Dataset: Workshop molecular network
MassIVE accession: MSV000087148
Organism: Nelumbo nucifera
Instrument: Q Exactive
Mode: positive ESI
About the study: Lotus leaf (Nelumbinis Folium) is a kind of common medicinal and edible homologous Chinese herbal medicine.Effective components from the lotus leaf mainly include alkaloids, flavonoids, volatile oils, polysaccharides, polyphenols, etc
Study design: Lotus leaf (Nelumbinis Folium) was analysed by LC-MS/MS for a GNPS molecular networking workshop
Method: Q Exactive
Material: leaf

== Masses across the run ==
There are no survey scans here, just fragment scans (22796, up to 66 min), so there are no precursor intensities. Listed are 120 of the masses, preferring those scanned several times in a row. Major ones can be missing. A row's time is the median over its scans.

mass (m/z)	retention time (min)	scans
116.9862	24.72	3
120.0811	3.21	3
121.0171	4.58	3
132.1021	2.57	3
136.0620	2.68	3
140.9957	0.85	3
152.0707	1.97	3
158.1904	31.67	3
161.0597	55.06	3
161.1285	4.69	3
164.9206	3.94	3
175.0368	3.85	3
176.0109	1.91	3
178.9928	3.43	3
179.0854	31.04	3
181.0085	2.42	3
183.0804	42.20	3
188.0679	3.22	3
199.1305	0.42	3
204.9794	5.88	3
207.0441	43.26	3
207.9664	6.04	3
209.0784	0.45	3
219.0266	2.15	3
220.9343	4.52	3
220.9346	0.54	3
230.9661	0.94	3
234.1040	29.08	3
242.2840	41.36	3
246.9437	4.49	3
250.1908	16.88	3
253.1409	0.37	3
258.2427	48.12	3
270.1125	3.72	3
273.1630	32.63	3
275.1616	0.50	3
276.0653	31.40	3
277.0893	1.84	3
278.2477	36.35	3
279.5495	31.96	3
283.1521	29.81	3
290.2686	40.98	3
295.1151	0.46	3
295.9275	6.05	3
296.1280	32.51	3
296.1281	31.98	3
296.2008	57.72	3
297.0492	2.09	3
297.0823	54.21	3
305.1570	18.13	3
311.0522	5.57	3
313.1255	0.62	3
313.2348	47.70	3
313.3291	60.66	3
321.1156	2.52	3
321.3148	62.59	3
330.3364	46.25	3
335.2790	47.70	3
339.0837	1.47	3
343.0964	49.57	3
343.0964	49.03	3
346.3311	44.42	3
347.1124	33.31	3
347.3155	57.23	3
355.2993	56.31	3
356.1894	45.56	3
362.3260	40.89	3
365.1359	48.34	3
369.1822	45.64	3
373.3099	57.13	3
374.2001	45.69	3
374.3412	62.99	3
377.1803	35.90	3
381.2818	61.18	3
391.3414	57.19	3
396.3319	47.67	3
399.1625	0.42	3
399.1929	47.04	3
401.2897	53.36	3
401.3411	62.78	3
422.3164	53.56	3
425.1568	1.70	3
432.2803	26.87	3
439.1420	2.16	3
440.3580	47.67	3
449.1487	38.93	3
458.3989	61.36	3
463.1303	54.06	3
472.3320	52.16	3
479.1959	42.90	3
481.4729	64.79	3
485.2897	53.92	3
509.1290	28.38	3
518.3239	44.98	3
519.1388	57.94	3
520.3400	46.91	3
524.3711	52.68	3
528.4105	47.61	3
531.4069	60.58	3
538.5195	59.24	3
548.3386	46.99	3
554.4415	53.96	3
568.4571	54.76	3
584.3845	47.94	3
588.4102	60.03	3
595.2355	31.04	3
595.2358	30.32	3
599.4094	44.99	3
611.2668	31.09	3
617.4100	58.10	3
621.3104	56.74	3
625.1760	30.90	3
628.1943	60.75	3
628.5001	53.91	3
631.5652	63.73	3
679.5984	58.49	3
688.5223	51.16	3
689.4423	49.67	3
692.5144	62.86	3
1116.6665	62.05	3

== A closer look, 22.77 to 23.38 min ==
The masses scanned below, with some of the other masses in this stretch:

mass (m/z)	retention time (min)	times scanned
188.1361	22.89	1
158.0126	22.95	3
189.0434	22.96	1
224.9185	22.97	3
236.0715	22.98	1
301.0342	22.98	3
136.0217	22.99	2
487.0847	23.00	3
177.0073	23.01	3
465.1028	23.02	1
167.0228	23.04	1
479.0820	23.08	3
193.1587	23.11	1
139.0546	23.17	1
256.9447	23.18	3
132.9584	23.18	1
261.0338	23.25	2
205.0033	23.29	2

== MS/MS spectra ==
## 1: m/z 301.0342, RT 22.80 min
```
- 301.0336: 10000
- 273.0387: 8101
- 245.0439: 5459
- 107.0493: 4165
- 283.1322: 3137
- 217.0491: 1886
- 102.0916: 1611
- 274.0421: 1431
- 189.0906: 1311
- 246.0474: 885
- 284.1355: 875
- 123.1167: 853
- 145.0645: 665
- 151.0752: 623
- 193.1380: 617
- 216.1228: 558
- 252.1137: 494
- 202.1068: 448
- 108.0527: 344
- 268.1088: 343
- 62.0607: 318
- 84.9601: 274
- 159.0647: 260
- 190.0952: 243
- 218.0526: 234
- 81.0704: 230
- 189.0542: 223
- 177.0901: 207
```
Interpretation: Likely formula C15H8O7 ([M+H]+, ion C15H9O7+). Estimated probability 0.74.
Fragment ions: 217.0491: C12H9O4+ (C3O3 lost); 245.0439: C13H9O5+ (C2O2 lost); 273.0387: C14H9O6+ (CO lost); 301.0336: C15H9O7+ (precursor)

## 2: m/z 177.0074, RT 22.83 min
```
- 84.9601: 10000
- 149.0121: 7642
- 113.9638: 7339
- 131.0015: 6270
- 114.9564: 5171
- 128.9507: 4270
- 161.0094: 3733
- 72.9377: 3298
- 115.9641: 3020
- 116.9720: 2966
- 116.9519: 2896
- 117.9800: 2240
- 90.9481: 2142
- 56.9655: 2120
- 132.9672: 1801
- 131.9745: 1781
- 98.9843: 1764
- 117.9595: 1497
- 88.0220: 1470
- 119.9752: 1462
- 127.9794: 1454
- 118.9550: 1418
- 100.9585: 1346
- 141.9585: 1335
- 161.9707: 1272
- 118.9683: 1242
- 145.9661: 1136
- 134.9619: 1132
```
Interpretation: Reads as inorganic or metal-containing ion. Estimated probability 0.65.

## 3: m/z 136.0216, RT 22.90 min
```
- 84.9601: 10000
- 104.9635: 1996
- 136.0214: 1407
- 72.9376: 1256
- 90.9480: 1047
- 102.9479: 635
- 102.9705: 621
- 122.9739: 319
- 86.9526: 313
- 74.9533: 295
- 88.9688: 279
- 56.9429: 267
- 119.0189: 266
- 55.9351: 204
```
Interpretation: Reads as inorganic or metal-containing ion. Estimated probability 0.80.

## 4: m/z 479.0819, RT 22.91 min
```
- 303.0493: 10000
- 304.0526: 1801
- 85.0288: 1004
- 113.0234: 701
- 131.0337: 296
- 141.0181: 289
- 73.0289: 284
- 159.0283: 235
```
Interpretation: Quercetin-3-O-glucuronide, O=C(O)C1OC(Oc2c(-c3ccc(O)c(O)c3)oc3cc(O)cc(O)c3c2=O)C(O)C(O)C1O or a close isomer (C21H18O13, [M+H]+). Estimated probability 0.92.
Possible structures for C21H18O13 [M+H]+ (probability): Quercetin-3-O-glucuronide, O=C(O)C1OC(Oc2c(-c3ccc(O)c(O)c3)oc3cc(O)cc(O)c3c2=O)C(O)C(O)C1O, p=43%; none of these, p=57%
Fragment ions: 85.0288: C4H5O2+; 113.0234: C5H5O3+; 303.0493: C15H11O7+

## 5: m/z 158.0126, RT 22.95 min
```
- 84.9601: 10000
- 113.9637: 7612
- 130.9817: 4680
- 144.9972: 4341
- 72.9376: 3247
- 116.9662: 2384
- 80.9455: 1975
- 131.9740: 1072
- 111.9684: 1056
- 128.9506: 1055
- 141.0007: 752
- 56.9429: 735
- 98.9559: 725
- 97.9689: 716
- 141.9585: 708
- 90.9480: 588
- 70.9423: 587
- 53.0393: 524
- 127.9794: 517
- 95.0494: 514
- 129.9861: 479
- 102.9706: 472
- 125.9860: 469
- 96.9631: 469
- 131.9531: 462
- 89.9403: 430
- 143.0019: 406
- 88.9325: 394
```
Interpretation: Reads as inorganic or metal-containing ion. Estimated probability 0.80.

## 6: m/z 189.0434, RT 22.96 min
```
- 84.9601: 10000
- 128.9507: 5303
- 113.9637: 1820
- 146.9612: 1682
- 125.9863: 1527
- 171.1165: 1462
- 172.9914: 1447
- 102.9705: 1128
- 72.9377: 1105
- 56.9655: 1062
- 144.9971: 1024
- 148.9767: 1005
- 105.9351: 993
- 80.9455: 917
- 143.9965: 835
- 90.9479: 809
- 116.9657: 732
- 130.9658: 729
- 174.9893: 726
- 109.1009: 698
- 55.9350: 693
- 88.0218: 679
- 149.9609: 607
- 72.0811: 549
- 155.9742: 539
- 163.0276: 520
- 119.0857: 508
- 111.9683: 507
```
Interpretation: Small ions: 72.0811 C4H10N+.

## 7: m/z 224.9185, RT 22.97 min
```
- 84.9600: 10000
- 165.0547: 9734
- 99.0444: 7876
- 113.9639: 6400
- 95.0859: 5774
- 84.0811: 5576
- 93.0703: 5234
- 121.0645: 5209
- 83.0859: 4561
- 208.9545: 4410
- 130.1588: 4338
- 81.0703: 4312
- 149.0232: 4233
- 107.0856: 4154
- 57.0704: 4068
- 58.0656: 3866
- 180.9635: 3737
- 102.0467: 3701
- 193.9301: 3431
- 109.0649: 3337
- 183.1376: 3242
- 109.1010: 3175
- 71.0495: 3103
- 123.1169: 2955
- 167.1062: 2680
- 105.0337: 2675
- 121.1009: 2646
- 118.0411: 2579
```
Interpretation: Not annotated.

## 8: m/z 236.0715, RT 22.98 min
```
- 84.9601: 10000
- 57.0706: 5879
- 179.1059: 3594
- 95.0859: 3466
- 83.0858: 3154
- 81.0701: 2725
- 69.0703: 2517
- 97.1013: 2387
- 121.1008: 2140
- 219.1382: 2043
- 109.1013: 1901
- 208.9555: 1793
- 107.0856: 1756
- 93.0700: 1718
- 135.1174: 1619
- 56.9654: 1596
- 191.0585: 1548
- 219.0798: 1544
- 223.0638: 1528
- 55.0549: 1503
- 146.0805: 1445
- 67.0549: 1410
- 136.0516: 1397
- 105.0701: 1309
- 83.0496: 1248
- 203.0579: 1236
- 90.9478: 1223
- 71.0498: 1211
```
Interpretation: Small ions: 83.0858 C6H11+, 83.0496 C5H7O+, 81.0701 C6H9+, 69.0703 C5H9+.

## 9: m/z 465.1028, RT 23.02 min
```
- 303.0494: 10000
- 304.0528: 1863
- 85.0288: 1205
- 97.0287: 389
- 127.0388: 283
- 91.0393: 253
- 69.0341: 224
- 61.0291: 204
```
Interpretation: Composition C21H21O12+; not identified further. Estimated probability 1.00.
Fragment ions: 85.0288: C4H5O2+; 303.0494: C15H11O7+

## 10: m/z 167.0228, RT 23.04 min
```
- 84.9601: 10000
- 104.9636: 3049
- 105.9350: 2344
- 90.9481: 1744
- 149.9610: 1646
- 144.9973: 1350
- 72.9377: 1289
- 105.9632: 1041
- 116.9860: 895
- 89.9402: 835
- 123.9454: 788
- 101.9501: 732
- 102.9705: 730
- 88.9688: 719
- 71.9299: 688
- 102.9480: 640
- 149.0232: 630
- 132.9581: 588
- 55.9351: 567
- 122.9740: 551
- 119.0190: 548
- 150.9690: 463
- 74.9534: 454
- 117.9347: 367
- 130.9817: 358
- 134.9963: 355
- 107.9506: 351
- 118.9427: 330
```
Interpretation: Reads as inorganic or metal-containing ion. Estimated probability 0.65.

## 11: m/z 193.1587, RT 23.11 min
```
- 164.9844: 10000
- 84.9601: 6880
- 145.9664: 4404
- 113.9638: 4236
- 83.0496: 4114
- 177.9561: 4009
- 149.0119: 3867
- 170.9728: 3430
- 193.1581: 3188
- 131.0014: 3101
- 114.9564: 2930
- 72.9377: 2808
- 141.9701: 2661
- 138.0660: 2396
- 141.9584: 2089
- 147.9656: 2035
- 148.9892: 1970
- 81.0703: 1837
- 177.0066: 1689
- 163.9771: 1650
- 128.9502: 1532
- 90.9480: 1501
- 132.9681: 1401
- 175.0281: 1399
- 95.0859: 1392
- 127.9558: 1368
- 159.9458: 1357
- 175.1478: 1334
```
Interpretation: Best ion formula, uncertain: C13H21O+. Some main peaks are unassigned, so the spectrum may be mixed.

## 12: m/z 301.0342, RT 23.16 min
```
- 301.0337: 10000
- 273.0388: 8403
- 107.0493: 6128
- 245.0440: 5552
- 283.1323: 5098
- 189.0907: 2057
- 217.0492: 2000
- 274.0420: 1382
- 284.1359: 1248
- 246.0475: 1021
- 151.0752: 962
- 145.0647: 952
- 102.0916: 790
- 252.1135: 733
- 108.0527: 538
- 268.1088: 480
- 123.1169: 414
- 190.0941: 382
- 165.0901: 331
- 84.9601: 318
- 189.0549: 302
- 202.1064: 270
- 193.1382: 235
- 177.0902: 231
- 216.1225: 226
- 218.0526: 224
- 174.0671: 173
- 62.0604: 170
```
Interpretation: Likely formula C15H8O7 ([M+H]+, ion C15H9O7+).

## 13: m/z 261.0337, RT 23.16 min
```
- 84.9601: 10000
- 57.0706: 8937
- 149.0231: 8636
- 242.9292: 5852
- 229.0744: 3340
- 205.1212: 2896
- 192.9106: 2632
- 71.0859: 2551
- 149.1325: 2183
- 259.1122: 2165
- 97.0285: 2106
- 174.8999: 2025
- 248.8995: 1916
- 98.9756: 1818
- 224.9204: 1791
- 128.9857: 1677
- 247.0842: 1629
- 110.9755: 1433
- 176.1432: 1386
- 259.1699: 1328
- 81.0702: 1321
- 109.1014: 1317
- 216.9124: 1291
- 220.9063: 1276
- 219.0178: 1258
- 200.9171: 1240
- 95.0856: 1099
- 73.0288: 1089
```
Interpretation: Small ions: 149.0231 C8H5O3+, 73.0288 C3H5O2+. Often a marker: 149.0231 (phthalate); isomers are possible.

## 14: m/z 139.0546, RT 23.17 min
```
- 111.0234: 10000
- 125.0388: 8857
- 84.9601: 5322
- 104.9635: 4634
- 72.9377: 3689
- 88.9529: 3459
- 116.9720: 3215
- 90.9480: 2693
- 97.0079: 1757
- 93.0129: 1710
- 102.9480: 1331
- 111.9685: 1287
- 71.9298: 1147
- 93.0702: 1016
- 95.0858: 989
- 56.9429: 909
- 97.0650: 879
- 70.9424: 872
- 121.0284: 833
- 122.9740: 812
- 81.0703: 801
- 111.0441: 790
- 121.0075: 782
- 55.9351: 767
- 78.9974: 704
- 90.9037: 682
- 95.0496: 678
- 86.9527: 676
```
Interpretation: Losses from the precursor: C2H4 to 111.0234, C3H6 to 97.0079, C2H6O to 93.0129.

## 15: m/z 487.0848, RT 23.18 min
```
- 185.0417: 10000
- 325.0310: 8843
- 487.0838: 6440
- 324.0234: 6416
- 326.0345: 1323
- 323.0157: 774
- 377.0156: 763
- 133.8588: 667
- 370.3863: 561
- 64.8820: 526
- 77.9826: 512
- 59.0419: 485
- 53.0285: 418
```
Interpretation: Hyperoside, O=c1c(OC2OC(CO)C(O)C(O)C2O)c(-c2ccc(O)c(O)c2)oc2cc(O)cc(O)c12 or a close isomer (C21H20O12, [M+Na]+). Estimated probability 0.92. Class: Flavonoids.
Possible structures for C21H20O12 [M+Na]+ (probability): Hyperoside, O=c1c(OC2OC(CO)C(O)C(O)C2O)c(-c2ccc(O)c(O)c2)oc2cc(O)cc(O)c12, p=50%; Isoquercitroside, O=c1c(OC2OC(C(O)CO)C(O)C2O)c(-c2ccc(O)c(O)c2)oc2cc(O)cc(O)c12, p=8%; none of these, p=42%
Fragment ions: 185.0417: C6H10NaO5+; 323.0157: C15H8NaO7+; 324.0234: C15H9NaO7+•; 487.0838: C21H20NaO12+ (precursor)

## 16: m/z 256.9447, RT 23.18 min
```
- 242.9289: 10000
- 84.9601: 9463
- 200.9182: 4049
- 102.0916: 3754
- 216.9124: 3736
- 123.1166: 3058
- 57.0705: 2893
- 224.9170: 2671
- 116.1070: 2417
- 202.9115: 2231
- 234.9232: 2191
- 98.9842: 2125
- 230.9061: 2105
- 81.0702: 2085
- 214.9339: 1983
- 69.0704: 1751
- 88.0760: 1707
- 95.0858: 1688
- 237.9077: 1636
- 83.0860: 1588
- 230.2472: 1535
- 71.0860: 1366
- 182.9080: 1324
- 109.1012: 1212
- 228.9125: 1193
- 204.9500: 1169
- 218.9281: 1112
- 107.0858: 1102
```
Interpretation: Losses from the precursor: C2H2O to 214.9339.

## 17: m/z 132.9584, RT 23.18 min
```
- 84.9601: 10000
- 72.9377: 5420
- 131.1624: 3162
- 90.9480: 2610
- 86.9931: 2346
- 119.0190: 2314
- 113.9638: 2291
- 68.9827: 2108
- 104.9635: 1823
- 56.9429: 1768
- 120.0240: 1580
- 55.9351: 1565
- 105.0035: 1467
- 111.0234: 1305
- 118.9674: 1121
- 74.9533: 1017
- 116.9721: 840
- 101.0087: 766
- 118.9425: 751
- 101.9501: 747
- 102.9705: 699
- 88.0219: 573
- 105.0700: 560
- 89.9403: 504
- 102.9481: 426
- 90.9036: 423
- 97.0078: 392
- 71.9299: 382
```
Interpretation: Reads as inorganic or metal-containing ion. Estimated probability 0.80.

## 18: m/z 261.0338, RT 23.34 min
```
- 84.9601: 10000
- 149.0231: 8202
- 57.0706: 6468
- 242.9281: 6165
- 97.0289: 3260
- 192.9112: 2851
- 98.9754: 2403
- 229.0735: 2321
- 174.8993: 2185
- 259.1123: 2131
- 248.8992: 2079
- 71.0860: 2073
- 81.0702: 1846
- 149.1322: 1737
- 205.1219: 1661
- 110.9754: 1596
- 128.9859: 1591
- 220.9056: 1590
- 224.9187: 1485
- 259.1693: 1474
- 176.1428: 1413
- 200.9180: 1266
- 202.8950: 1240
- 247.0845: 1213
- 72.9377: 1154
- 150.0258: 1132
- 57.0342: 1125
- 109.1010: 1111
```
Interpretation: Small ions: 149.0231 C8H5O3+. Often a marker: 149.0231 (phthalate); isomers are possible.

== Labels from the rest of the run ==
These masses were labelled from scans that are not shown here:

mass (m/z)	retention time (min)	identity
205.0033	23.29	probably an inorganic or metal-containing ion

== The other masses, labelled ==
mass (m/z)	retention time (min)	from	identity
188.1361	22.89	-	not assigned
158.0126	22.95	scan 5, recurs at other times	probably an inorganic or metal-containing ion (perhaps background, or a peak's tail)
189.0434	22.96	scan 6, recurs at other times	not assigned (perhaps background, or a peak's tail)
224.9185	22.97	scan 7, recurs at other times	not assigned (perhaps background, or a peak's tail)
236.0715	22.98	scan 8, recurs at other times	not assigned (perhaps background, or a peak's tail)
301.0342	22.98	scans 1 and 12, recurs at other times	probably C15H8O7 [M+H]+ (perhaps background, or a peak's tail)
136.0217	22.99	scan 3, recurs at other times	probably an inorganic or metal-containing ion (perhaps background, or a peak's tail)
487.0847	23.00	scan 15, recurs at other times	Hyperoside or an isomer, C21H20O12 [M+Na]+ (perhaps background, or a peak's tail)
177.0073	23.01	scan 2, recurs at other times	probably an inorganic or metal-containing ion (perhaps background, or a peak's tail)
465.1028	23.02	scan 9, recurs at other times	C21H21O12+ (perhaps background, or a peak's tail)
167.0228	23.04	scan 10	probably an inorganic or metal-containing ion
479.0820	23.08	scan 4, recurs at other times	Quercetin-3-O-glucuronide or an isomer, C21H18O13 [M+H]+ (perhaps background, or a peak's tail)
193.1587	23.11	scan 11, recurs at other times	tentatively C13H21O+ (the spectrum may be mixed) (perhaps background, or a peak's tail)
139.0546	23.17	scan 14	not assigned
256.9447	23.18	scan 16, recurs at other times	not assigned (perhaps background, or a peak's tail)
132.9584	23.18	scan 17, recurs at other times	probably an inorganic or metal-containing ion (perhaps background, or a peak's tail)
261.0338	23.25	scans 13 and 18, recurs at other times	not assigned (perhaps background, or a peak's tail)